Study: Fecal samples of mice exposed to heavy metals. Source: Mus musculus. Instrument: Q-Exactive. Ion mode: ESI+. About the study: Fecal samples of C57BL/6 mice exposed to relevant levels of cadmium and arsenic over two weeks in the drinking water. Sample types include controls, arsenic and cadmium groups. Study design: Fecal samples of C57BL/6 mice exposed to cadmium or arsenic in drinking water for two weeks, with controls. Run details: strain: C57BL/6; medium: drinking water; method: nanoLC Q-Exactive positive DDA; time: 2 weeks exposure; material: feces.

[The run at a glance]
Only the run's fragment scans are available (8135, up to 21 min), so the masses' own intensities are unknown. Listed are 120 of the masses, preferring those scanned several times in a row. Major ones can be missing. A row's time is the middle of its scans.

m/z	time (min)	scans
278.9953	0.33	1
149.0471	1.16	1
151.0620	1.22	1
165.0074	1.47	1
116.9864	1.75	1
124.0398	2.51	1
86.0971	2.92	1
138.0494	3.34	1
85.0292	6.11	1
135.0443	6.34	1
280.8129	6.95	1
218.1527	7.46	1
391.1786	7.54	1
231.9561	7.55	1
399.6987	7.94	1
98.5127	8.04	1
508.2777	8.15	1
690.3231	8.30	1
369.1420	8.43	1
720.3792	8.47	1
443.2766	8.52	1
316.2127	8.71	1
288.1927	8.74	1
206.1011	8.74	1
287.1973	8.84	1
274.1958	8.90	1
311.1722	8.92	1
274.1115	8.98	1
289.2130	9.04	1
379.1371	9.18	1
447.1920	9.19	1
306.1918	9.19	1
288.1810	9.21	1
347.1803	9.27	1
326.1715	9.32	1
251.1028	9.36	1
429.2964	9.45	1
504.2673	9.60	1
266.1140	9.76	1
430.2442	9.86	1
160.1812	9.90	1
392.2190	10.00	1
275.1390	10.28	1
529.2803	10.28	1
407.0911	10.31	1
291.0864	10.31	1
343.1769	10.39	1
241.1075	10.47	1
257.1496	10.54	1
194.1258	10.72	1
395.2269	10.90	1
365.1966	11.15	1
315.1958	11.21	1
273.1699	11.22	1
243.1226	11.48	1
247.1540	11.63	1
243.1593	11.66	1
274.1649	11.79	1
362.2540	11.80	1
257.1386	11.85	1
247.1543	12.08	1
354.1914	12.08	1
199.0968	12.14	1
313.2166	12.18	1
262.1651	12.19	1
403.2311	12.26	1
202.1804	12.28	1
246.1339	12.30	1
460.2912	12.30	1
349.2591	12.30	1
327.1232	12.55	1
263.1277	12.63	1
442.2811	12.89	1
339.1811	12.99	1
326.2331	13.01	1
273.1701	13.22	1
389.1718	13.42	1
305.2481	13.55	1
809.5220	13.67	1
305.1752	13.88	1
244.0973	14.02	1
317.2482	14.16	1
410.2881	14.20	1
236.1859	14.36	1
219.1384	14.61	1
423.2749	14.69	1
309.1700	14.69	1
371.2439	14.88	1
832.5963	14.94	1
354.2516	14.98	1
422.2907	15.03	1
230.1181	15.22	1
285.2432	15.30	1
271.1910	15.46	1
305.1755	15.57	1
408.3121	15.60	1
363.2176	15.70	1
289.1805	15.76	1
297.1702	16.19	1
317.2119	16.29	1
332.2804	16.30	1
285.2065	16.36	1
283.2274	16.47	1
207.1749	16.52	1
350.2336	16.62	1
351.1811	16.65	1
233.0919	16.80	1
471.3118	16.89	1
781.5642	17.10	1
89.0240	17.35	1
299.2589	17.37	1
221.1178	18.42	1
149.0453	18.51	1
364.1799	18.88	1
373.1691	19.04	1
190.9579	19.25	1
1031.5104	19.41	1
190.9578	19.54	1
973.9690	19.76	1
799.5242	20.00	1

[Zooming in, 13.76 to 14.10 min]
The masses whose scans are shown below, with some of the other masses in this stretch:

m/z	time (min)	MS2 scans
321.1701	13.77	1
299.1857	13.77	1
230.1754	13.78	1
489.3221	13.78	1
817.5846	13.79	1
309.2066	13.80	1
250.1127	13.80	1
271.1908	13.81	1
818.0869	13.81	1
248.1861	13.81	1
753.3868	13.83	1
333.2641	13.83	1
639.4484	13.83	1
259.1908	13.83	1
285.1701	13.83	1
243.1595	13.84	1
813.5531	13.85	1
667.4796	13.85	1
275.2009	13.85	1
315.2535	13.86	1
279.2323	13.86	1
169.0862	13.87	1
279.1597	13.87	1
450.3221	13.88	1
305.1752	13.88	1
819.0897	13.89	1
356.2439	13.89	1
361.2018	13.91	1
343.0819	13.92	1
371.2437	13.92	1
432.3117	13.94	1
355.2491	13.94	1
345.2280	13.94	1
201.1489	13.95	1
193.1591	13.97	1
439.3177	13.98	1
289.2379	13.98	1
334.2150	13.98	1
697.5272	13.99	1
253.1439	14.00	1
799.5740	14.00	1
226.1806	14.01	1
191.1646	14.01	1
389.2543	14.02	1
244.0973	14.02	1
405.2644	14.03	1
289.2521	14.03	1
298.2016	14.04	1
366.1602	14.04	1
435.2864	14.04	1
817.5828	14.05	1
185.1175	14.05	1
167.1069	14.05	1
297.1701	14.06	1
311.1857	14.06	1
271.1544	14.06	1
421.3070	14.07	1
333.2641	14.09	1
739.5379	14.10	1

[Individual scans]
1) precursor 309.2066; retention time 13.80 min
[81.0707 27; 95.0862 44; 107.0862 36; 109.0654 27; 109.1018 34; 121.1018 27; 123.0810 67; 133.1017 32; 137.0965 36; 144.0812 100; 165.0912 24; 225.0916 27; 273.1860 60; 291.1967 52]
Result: The ion is C18H29O4+.
Peak assignments: m/z 81.0707 C6H9+; m/z 95.0862 C7H11+; m/z 107.0862 C8H11+; m/z 109.0654 C7H9O+; m/z 109.1018 C8H13+; m/z 121.1018 C9H13+; m/z 123.0810 C8H11O+; m/z 133.1017 C10H13+; m/z 137.0965 C9H13O+; m/z 165.0912 C10H13O2+; m/z 273.1860 C18H25O2+ (loss of 2 H2O); m/z 291.1967 C18H27O3+ (loss of H2O)

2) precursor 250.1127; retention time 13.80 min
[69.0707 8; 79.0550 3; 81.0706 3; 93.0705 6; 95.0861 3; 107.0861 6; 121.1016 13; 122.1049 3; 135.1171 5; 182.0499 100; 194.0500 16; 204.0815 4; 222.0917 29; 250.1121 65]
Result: Tentatively N-(3-methylbut-2-enyl)-2-methylsulfanyl-7H-purin-6-amine, CSc1nc(NCC=C(C)C)c2[nH]cnc2n1 or a related isomer (C11H15N5S, [M+H]+).
Possible structures for C11H15N5S [M+H]+ (probability): N-(3-methylbut-2-enyl)-2-methylsulfanyl-7H-purin-6-amine, CSc1nc(NCC=C(C)C)c2[nH]cnc2n1: 41%; none of these: 59%
Peak assignments: m/z 69.0707 C5H9+; m/z 93.0705 C7H9+; m/z 107.0861 C8H11+; m/z 182.0499 C6H8N5S+ (loss of C5H8); m/z 194.0500 C7H8N5S+ (loss of C4H8); m/z 250.1121 C11H16N5S+ precursor

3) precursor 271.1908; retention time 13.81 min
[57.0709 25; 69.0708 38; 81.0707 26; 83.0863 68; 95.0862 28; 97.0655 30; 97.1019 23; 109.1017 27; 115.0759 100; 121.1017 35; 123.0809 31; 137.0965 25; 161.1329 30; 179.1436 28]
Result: Likely formula C15H26O4 ([M+H]+, ion C15H27O4+).
Peak assignments: m/z 57.0709 C4H9+; m/z 69.0708 C5H9+; m/z 81.0707 C6H9+; m/z 83.0863 C6H11+; m/z 95.0862 C7H11+; m/z 97.0655 C6H9O+; m/z 97.1019 C7H13+; m/z 109.1017 C8H13+; m/z 115.0759 C6H11O2+; m/z 121.1017 C9H13+; m/z 123.0809 C8H11O+; m/z 137.0965 C9H13O+; m/z 161.1329 C12H17+; m/z 179.1436 C12H19O+ (loss of C3H8O3)

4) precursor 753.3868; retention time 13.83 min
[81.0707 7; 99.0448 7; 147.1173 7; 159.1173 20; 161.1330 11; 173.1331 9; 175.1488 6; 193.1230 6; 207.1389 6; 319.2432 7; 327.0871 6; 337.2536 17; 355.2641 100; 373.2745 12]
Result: Ranked ion formulas (unconfirmed): C42H57O12+ 0.70. The first would be C42H56O12 as [M+H]+. Assuming C42H57O12+: fragment formulas: 373.2745 C24H37O3+, 355.2641 C24H35O2+, 337.2536 C24H33O+, 327.0871 C18H15O6+, 319.2432 C24H31+, 207.1389 C13H19O2+, 193.1230 C12H17O2+, 175.1488 C13H19+, 173.1331 C13H17+, 161.1330 C12H17+, 159.1173 C12H15+, 147.1173 C11H15+, 99.0448 C5H7O2+, 81.0707 C6H9+. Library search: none.

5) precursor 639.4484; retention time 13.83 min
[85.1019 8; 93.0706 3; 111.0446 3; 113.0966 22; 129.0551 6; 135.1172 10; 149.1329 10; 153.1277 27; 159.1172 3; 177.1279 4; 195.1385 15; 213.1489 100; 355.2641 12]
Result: Ranked ion formulas (unconfirmed): C36H63O9+ 0.80. The first would be C36H62O9 as [M+H]+. Assuming C36H63O9+: assigned product ions: 213.1489 C12H21O3+, 195.1385 C12H19O2+, 153.1277 C10H17O+, 149.1329 C11H17+, 135.1172 C10H15+, 129.0551 C6H9O3+, 113.0966 C7H13O+, 85.1019 C6H13+. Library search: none.

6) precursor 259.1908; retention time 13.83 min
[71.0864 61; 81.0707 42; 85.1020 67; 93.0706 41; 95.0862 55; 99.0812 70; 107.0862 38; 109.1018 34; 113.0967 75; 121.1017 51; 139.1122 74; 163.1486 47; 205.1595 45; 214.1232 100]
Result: The ion is C14H27O4+.
Peak assignments: m/z 71.0864 C5H11+; m/z 81.0707 C6H9+; m/z 85.1020 C6H13+; m/z 93.0706 C7H9+; m/z 95.0862 C7H11+; m/z 99.0812 C6H11O+; m/z 107.0862 C8H11+; m/z 109.1018 C8H13+; m/z 113.0967 C7H13O+; m/z 121.1017 C9H13+; m/z 139.1122 C9H15O+; m/z 163.1486 C12H19+; m/z 205.1595 C14H21O+ (loss of 3 H2O)

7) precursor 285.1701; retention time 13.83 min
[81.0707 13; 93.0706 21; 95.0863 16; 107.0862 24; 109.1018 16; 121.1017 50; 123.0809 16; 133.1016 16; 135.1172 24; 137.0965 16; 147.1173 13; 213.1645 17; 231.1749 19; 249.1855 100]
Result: Ion formula probably C15H25O5+.
Peak assignments: m/z 81.0707 C6H9+; m/z 93.0706 C7H9+; m/z 95.0863 C7H11+; m/z 107.0862 C8H11+; m/z 109.1018 C8H13+; m/z 121.1017 C9H13+; m/z 123.0809 C8H11O+; m/z 133.1016 C10H13+; m/z 135.1172 C10H15+; m/z 137.0965 C9H13O+; m/z 147.1173 C11H15+

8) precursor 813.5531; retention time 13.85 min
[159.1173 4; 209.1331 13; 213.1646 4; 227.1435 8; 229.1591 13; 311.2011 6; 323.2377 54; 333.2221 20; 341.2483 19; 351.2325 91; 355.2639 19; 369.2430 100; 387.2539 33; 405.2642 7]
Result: Ion formula probably C48H77O10+.
Peak assignments: m/z 159.1173 C12H15+; m/z 209.1331 C16H17+; m/z 213.1646 C16H21+; m/z 227.1435 C16H19O+; m/z 229.1591 C16H21O+; m/z 311.2011 C21H27O2+; m/z 323.2377 C23H31O+; m/z 333.2221 C24H29O+; m/z 341.2483 C23H33O2+; m/z 351.2325 C24H31O2+; m/z 355.2639 C24H35O2+; m/z 369.2430 C24H33O3+; m/z 387.2539 C24H35O4+; m/z 405.2642 C24H37O5+

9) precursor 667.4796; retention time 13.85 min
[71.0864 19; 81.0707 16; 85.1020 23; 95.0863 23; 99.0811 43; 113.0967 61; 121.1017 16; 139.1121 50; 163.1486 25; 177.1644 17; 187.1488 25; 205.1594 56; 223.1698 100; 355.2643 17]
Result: Ion formula probably C38H67O9+. Another ion of the same compound would help confirm this.
Peak assignments: m/z 71.0864 C5H11+; m/z 81.0707 C6H9+; m/z 85.1020 C6H13+; m/z 95.0863 C7H11+; m/z 99.0811 C6H11O+; m/z 113.0967 C7H13O+; m/z 121.1017 C9H13+; m/z 139.1121 C9H15O+; m/z 163.1486 C12H19+; m/z 177.1644 C13H21+; m/z 187.1488 C14H19+; m/z 205.1594 C14H21O+; m/z 223.1698 C14H23O2+; m/z 355.2643 C24H35O2+

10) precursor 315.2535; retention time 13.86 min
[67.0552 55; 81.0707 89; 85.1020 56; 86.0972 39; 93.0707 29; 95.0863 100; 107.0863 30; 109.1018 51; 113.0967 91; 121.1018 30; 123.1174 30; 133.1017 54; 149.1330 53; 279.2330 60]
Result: Precursor loses 2 H2O to 279.2330. Small ions: 123.1174 C9H15+, 113.0967 C7H13O+, 109.1018 C8H13+, 107.0863 C8H11+, 95.0863 C7H11+, 93.0707 C7H9+, 86.0972 C5H12N+, 85.1020 C6H13+, 81.0707 C6H9+, 67.0552 C5H7+. No confident formula. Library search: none.

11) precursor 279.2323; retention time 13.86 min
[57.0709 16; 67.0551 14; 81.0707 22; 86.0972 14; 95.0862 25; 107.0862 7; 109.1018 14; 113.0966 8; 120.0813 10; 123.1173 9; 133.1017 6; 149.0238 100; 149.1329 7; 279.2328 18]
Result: Small ions: 149.1329 C11H17+, 133.1017 C10H13+, 123.1173 C9H15+, 113.0966 C7H13O+, 109.1018 C8H13+, 107.0862 C8H11+, 95.0862 C7H11+, 86.0972 C5H12N+, 81.0707 C6H9+, 67.0551 C5H7+, 57.0709 C4H9+. No confident formula. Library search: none.

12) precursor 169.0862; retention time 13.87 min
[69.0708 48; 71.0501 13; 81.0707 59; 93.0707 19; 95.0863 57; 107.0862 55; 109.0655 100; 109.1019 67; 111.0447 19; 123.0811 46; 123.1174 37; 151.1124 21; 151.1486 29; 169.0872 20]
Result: The ion is C9H13O3+. This scan alone may not settle the call.
Peak assignments: m/z 69.0708 C5H9+; m/z 71.0501 C4H7O+ (loss of C5H6O2); m/z 81.0707 C6H9+ (loss of C3H4O3); m/z 93.0707 C7H9+ (loss of C2H4O3); m/z 95.0863 C7H11+ (loss of C2H2O3); m/z 107.0862 C8H11+ (loss of CH2O3); m/z 109.0655 C7H9O+ (loss of C2H4O2); m/z 111.0447 C6H7O2+ (loss of C3H6O); m/z 123.0811 C8H11O+ (loss of CH2O2); m/z 169.0872 C9H13O3+ precursor

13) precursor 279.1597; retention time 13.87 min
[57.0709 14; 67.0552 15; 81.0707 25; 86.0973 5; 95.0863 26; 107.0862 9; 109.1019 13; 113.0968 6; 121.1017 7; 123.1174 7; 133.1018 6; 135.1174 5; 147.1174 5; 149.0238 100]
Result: Tentatively Dibutyl phthalate, CCCCOC(=O)c1ccccc1C(=O)OCCCC or a related isomer (C16H22O4, [M+H]+).
Peak assignments: m/z 57.0709 C4H9+; m/z 67.0552 C5H7+; m/z 81.0707 C6H9+; m/z 95.0863 C7H11+; m/z 107.0862 C8H11+; m/z 109.1019 C8H13+; m/z 113.0968 C7H13O+; m/z 121.1017 C9H13+; m/z 123.1174 C9H15+; m/z 133.1018 C10H13+; m/z 135.1174 C10H15+; m/z 147.1174 C11H15+; m/z 149.0238 C8H5O3+

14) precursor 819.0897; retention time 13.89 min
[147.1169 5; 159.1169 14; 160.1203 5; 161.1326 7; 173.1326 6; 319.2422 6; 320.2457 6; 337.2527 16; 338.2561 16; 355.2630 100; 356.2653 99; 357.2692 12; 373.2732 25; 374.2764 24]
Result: Small ions: 173.1326 C13H17+, 161.1326 C12H17+, 159.1169 C12H15+. No confident formula. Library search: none.

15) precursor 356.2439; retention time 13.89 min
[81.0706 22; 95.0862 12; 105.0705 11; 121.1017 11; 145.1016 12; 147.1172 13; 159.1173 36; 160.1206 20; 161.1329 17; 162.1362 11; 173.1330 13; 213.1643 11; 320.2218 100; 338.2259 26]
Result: The ion is C19H34NO5+.

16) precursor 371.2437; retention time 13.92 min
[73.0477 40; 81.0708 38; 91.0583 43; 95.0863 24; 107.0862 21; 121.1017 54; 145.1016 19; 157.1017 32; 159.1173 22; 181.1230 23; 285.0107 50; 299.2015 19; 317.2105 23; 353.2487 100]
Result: Likely formula C20H34O6 ([M+H]+, ion C20H35O6+).
Peak assignments: m/z 81.0708 C6H9+; m/z 95.0863 C7H11+; m/z 107.0862 C8H11+; m/z 121.1017 C9H13+; m/z 145.1016 C11H13+; m/z 157.1017 C12H13+; m/z 159.1173 C12H15+; m/z 181.1230 C11H17O2+; m/z 299.2015 C20H27O2+

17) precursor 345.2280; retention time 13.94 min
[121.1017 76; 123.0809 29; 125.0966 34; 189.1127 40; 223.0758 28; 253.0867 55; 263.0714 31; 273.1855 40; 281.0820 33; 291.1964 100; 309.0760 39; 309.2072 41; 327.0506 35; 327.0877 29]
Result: Likely formula C18H32O6 ([M+H]+, ion C18H33O6+).
Possible structures for C18H32O6 [M+H]+ (probability): delta14-9-PhytoF, CCC(O)C=CC(O)C1CC(O)C(CCCCCCCC(=O)O)O1: 19%; FA 18:2+4O, CCC(O)C1CC(O)C(C=CC(O)CCCCCCCC(=O)O)O1: 14%; delta14-10-PhytoF, CCC(O)C=CC1OC(C(O)CCCCCCCC(=O)O)CC1O: 13%; none of these: 54%
Peak assignments: m/z 121.1017 C9H13+; m/z 123.0809 C8H11O+; m/z 125.0966 C8H13O+; m/z 189.1127 C9H17O4+; m/z 273.1855 C18H25O2+; m/z 291.1964 C18H27O3+ (loss of 3 H2O); m/z 309.2072 C18H29O4+ (loss of 2 H2O)

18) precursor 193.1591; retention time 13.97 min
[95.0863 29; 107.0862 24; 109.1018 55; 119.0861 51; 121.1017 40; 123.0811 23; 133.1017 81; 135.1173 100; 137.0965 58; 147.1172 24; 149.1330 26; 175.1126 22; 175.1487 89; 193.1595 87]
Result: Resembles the [M+H]+ spectrum of b-Caryophyllene oxide (C=C1CCC2OC2(C)CCC2C1CC2(C)C, m/z 221.1900); the precursor differs by -C2H4. So [M+H]+ of C13H20O. The formula is firmer than the structure.
Peak assignments: m/z 95.0863 C7H11+ (loss of C6H10O); m/z 107.0862 C8H11+ (loss of C5H10O); m/z 109.1018 C8H13+ (loss of C5H8O); m/z 119.0861 C9H11+ (loss of C4H10O); m/z 121.1017 C9H13+ (loss of C4H8O); m/z 123.0811 C8H11O+ (loss of C5H10); m/z 133.1017 C10H13+ (loss of C3H8O); m/z 135.1173 C10H15+ (loss of C3H6O); m/z 137.0965 C9H13O+ (loss of C4H8); m/z 147.1172 C11H15+ (loss of C2H6O); m/z 149.1330 C11H17+ (loss of C2H4O); m/z 175.1487 C13H19+ (loss of H2O); m/z 193.1595 C13H21O+ precursor

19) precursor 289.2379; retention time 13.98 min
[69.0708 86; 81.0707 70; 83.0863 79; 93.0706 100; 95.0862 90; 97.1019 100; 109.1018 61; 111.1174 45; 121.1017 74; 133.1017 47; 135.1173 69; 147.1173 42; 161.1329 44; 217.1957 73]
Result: Likely formula C16H32O4 ([M+H]+, ion C16H33O4+).
Possible structures for C16H32O4 [M+H]+ (probability): 10,16-dihydroxyhexadecanoic acid, O=C(O)CCCCCCCCC(O)CCCCCCO: 13%; 9,16-dihydroxy-palmitic acid, O=C(O)CCCCCCCC(O)CCCCCCCO: 5%; 11,16-dihydroxyhexadecanoic acid, O=C(O)CCCCCCCCCC(O)CCCCCO: 3%; none of these: 79%
Peak assignments: m/z 69.0708 C5H9+; m/z 81.0707 C6H9+; m/z 83.0863 C6H11+; m/z 93.0706 C7H9+; m/z 95.0862 C7H11+; m/z 97.1019 C7H13+; m/z 109.1018 C8H13+; m/z 111.1174 C8H15+; m/z 121.1017 C9H13+; m/z 133.1017 C10H13+; m/z 135.1173 C10H15+; m/z 147.1173 C11H15+; m/z 217.1957 C16H25+

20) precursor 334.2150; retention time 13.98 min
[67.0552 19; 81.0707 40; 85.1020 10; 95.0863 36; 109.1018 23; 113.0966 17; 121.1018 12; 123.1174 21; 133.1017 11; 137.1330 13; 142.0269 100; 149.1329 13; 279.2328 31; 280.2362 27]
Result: Small ions: 149.1329 C11H17+, 137.1330 C10H17+, 133.1017 C10H13+, 123.1174 C9H15+, 121.1018 C9H13+, 113.0966 C7H13O+, 109.1018 C8H13+, 95.0863 C7H11+, 85.1020 C6H13+, 81.0707 C6H9+, 67.0552 C5H7+. Ranked ion formulas (unconfirmed): C16H33NO4P+ 0.23. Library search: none.

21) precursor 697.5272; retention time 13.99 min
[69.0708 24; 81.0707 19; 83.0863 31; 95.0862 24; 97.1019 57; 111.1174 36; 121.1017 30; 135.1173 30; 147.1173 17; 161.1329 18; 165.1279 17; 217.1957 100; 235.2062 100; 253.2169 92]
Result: Ranked ion formulas (unconfirmed): C40H73O9+ 0.85. The first would be C40H72O9 as [M+H]+. Assuming C40H73O9+: assigned product ions: 253.2169 C16H29O2+, 235.2062 C16H27O+, 217.1957 C16H25+, 165.1279 C11H17O+, 161.1329 C12H17+, 147.1173 C11H15+, 135.1173 C10H15+, 121.1017 C9H13+, 111.1174 C8H15+, 97.1019 C7H13+, 95.0862 C7H11+, 83.0863 C6H11+, 81.0707 C6H9+, 69.0708 C5H9+. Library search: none.

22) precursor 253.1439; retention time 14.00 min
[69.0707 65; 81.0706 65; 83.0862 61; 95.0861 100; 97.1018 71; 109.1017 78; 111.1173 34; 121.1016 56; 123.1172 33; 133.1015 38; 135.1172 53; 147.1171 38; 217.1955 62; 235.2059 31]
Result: Ion formula probably C14H21O4+.
Peak assignments: m/z 69.0707 C5H9+; m/z 81.0706 C6H9+; m/z 83.0862 C6H11+; m/z 95.0861 C7H11+; m/z 97.1018 C7H13+; m/z 109.1017 C8H13+; m/z 111.1173 C8H15+; m/z 121.1016 C9H13+; m/z 123.1172 C9H15+; m/z 133.1015 C10H13+; m/z 135.1172 C10H15+; m/z 147.1171 C11H15+

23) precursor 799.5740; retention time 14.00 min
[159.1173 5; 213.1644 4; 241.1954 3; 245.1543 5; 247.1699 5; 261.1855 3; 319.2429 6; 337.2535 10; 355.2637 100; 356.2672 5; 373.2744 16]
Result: The ion is C48H79O9+. Another ion of the same compound would help confirm this.
Peak assignments: m/z 159.1173 C12H15+; m/z 213.1644 C16H21+; m/z 245.1543 C16H21O2+; m/z 247.1699 C16H23O2+; m/z 319.2429 C24H31+; m/z 337.2535 C24H33O+; m/z 355.2637 C24H35O2+; m/z 373.2744 C24H37O3+

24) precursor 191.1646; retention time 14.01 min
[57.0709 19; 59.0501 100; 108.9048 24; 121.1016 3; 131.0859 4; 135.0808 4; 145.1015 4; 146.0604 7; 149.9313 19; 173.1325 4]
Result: Likely formula C10H22O3 ([M+H]+, ion C10H23O3+).
Peak assignments: m/z 57.0709 C4H9+; m/z 59.0501 C3H7O+

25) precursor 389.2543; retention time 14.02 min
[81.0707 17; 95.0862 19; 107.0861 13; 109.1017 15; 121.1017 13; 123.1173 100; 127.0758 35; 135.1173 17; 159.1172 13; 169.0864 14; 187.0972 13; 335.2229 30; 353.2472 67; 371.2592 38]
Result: Ion formula probably C20H37O7+.
Peak assignments: m/z 81.0707 C6H9+; m/z 95.0862 C7H11+; m/z 107.0861 C8H11+; m/z 109.1017 C8H13+; m/z 121.1017 C9H13+; m/z 123.1173 C9H15+; m/z 127.0758 C7H11O2+; m/z 135.1173 C10H15+; m/z 159.1172 C12H15+; m/z 169.0864 C9H13O3+; m/z 187.0972 C9H15O4+; m/z 335.2229 C20H31O4+ (loss of 3 H2O)

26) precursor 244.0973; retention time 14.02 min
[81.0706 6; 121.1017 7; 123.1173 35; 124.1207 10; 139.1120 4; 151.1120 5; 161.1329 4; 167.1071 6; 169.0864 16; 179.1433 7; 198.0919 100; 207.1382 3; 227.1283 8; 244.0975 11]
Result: Likely formula C14H13NO3 ([M+H]+, ion C14H14NO3+).
Peak assignments: m/z 81.0706 C6H9+; m/z 198.0919 C13H12NO+ (loss of CH2O2); m/z 244.0975 C14H14NO3+ precursor

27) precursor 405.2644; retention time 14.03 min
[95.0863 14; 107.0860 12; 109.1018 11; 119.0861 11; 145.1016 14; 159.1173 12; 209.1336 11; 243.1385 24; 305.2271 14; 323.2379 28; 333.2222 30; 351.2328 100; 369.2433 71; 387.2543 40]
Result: Likely formula C24H36O5 ([M+H]+, ion C24H37O5+).
Possible structures for C24H36O5 [M+H]+ (probability): 12alpha-hydroxy-3,7-diketocholanic acid, CC(CCC(=O)O)C1CCC2C3C(=O)CC4CC(=O)CCC4(C)C3CC(O)C12C: 15%; 3alpha,12alpha-Dihydroxy-6-oxo-5beta-chol-7-en-24-oic Acid, CC(CCC(=O)O)C1CCC2C3=CC(=O)C4CC(O)CCC4(C)C3CC(O)C21C: 9%; 6,7-diketolithocholic acid, CC(CCC(=O)O)C1CCC2C3C(=O)C(=O)C4CC(O)CCC4(C)C3CCC12C: 4%; 3alpha-Hydroxy-1,7-dioxo-5beta-cholan-24-oic Acid, CC(CCC(=O)O)C1CCC2C3C(=O)CC4CC(O)CC(=O)C4(C)C3CCC12C: 4%; 2beta,3beta-Dihydroxy-6-oxo-5alpha-chol-7-en-24-oic acid, CC(CCC(=O)O)C1CCC2C3=CC(=O)C4CC(O)C(O)CC4(C)C3CCC21C: 3%; none of these: 65%
Peak assignments: m/z 95.0863 C7H11+; m/z 107.0860 C8H11+; m/z 109.1018 C8H13+; m/z 119.0861 C9H11+; m/z 145.1016 C11H13+; m/z 159.1173 C12H15+; m/z 209.1336 C16H17+; m/z 243.1385 C16H19O2+; m/z 305.2271 C23H29+; m/z 323.2379 C23H31O+; m/z 333.2222 C24H29O+; m/z 351.2328 C24H31O2+ (loss of 3 H2O); m/z 369.2433 C24H33O3+ (loss of 2 H2O); m/z 387.2543 C24H35O4+ (loss of H2O)

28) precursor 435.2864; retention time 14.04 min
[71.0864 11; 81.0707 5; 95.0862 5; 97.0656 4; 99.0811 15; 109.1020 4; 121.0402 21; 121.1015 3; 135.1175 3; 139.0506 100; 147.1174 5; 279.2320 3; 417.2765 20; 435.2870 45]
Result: The ion is best explained as C24H39N2O5+.
Peak assignments: m/z 71.0864 C5H11+; m/z 81.0707 C6H9+; m/z 95.0862 C7H11+; m/z 99.0811 C6H11O+; m/z 121.0402 C6H5N2O+; m/z 139.0506 C6H7N2O2+; m/z 147.1174 C11H15+; m/z 417.2765 C24H37N2O4+ (loss of H2O); m/z 435.2870 C24H39N2O5+ precursor

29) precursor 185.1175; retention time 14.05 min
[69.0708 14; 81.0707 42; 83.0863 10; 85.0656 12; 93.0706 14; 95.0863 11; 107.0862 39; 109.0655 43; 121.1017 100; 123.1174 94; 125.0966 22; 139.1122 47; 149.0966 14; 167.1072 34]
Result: The ion is C10H17O3+.
Peak assignments: m/z 69.0708 C5H9+; m/z 81.0707 C6H9+; m/z 83.0863 C6H11+; m/z 85.0656 C5H9O+; m/z 93.0706 C7H9+ (loss of C3H8O3); m/z 95.0863 C7H11+ (loss of C3H6O3); m/z 107.0862 C8H11+ (loss of C2H6O3); m/z 109.0655 C7H9O+ (loss of C3H8O2); m/z 121.1017 C9H13+ (loss of CH2O2 + H2O); m/z 123.1174 C9H15+ (loss of CH2O3); m/z 125.0966 C8H13O+ (loss of C2H4O2); m/z 139.1122 C9H15O+ (loss of CH2O2); m/z 149.0966 C10H13O+ (loss of 2 H2O); m/z 167.1072 C10H15O2+ (loss of H2O)

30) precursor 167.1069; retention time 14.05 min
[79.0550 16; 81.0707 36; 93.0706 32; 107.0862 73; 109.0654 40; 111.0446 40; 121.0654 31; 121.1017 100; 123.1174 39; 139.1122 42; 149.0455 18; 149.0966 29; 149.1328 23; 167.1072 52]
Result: The ion is C10H15O2+.
Peak assignments: m/z 79.0550 C6H7+ (loss of C4H8O2); m/z 81.0707 C6H9+ (loss of C4H6O2); m/z 93.0706 C7H9+ (loss of C3H6O2); m/z 107.0862 C8H11+ (loss of C2H4O2); m/z 109.0654 C7H9O+ (loss of C3H6O); m/z 111.0446 C6H7O2+ (loss of C4H8); m/z 121.0654 C8H9O+ (loss of C2H6O); m/z 121.1017 C9H13+ (loss of CH2O2); m/z 123.1174 C9H15+ (loss of CO2); m/z 139.1122 C9H15O+ (loss of CO); m/z 149.0966 C10H13O+ (loss of H2O); m/z 167.1072 C10H15O2+ precursor

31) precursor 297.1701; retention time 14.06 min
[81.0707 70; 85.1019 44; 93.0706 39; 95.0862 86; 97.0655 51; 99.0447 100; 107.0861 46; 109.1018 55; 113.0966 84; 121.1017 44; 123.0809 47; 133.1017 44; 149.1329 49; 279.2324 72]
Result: The ion is C16H25O5+. This scan alone may not settle the call.
Peak assignments: m/z 81.0707 C6H9+; m/z 85.1019 C6H13+; m/z 93.0706 C7H9+; m/z 95.0862 C7H11+; m/z 97.0655 C6H9O+; m/z 99.0447 C5H7O2+; m/z 107.0861 C8H11+; m/z 109.1018 C8H13+; m/z 113.0966 C7H13O+; m/z 121.1017 C9H13+; m/z 123.0809 C8H11O+; m/z 133.1017 C10H13+; m/z 149.1329 C11H17+

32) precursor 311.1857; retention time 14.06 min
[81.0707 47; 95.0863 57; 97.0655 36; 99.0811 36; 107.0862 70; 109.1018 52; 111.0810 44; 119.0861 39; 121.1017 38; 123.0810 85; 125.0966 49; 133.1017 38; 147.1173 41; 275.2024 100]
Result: Ion formula probably C17H27O5+.
Peak assignments: m/z 81.0707 C6H9+; m/z 95.0863 C7H11+; m/z 97.0655 C6H9O+; m/z 99.0811 C6H11O+; m/z 107.0862 C8H11+; m/z 109.1018 C8H13+; m/z 111.0810 C7H11O+; m/z 119.0861 C9H11+; m/z 121.1017 C9H13+; m/z 123.0810 C8H11O+; m/z 125.0966 C8H13O+; m/z 133.1017 C10H13+; m/z 147.1173 C11H15+

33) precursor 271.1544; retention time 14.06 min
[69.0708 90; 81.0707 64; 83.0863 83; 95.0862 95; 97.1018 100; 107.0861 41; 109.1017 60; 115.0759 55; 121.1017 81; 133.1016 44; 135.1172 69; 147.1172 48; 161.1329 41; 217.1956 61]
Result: The ion is C14H23O5+.
Peak assignments: m/z 69.0708 C5H9+; m/z 81.0707 C6H9+; m/z 83.0863 C6H11+; m/z 95.0862 C7H11+; m/z 97.1018 C7H13+; m/z 107.0861 C8H11+; m/z 109.1017 C8H13+; m/z 115.0759 C6H11O2+; m/z 121.1017 C9H13+; m/z 133.1016 C10H13+; m/z 135.1172 C10H15+; m/z 147.1172 C11H15+; m/z 161.1329 C12H17+

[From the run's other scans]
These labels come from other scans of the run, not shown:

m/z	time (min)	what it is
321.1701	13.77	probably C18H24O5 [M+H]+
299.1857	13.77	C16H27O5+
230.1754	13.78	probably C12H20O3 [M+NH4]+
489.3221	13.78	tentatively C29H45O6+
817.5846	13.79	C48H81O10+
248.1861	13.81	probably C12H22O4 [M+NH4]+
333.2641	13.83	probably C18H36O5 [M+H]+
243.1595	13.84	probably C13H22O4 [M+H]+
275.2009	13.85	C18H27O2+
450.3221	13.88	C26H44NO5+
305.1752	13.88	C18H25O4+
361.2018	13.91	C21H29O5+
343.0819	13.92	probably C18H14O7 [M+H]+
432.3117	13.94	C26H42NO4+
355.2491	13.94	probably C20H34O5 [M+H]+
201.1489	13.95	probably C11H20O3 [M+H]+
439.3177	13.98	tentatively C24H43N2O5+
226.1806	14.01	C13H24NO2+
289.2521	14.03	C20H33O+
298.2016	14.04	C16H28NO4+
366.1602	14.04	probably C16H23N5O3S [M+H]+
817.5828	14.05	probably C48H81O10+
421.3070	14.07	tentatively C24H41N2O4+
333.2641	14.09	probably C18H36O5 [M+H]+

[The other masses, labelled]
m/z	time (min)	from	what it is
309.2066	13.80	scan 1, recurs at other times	C18H29O4+ (perhaps background, or a peak's tail)
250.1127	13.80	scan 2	tentatively N-(3-methylbut-2-enyl)-2-methylsulfanyl-7H-purin-6-amine or an isomer, C11H15N5S [M+H]+
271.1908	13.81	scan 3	probably C15H26O4 [M+H]+
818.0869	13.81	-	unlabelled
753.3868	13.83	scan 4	unlabelled
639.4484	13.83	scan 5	unlabelled
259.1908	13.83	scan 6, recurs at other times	C14H27O4+ (perhaps background, or a peak's tail)
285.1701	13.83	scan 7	tentatively C15H25O5+
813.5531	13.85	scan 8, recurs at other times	tentatively C48H77O10+ (perhaps background, or a peak's tail)
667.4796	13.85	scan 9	tentatively C38H67O9+
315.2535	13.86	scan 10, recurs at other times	unlabelled (perhaps background, or a peak's tail)
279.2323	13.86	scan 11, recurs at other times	unlabelled (perhaps background, or a peak's tail)
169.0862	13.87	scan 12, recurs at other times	probably C9H13O3+ (perhaps background, or a peak's tail)
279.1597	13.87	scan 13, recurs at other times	tentatively Dibutyl phthalate or an isomer, C16H22O4 [M+H]+, usually a lab contaminant (perhaps background, or a peak's tail)
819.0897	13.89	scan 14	unlabelled
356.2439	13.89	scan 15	probably C19H34NO5+
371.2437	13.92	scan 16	probably C20H34O6 [M+H]+
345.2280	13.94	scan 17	probably C18H32O6 [M+H]+
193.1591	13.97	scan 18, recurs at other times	probably C13H20O [M+H]+ (perhaps background, or a peak's tail)
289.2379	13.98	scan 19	probably C16H32O4 [M+H]+
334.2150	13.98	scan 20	unlabelled
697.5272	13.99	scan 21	unlabelled
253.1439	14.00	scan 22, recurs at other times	tentatively C14H21O4+ (perhaps background, or a peak's tail)
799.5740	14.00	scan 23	probably C48H79O9+
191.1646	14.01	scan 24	probably C10H22O3 [M+H]+
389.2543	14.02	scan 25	tentatively C20H37O7+
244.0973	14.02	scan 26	probably C14H13NO3 [M+H]+
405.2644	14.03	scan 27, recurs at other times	probably C24H36O5 [M+H]+ (perhaps background, or a peak's tail)
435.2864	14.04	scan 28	C24H39N2O5+
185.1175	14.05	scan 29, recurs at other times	C10H17O3+ (perhaps background, or a peak's tail)
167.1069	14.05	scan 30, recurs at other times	C10H15O2+ (perhaps background, or a peak's tail)
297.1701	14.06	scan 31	probably C16H25O5+
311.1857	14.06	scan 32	tentatively C17H27O5+
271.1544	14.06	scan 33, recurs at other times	C14H23O5+ (perhaps background, or a peak's tail)
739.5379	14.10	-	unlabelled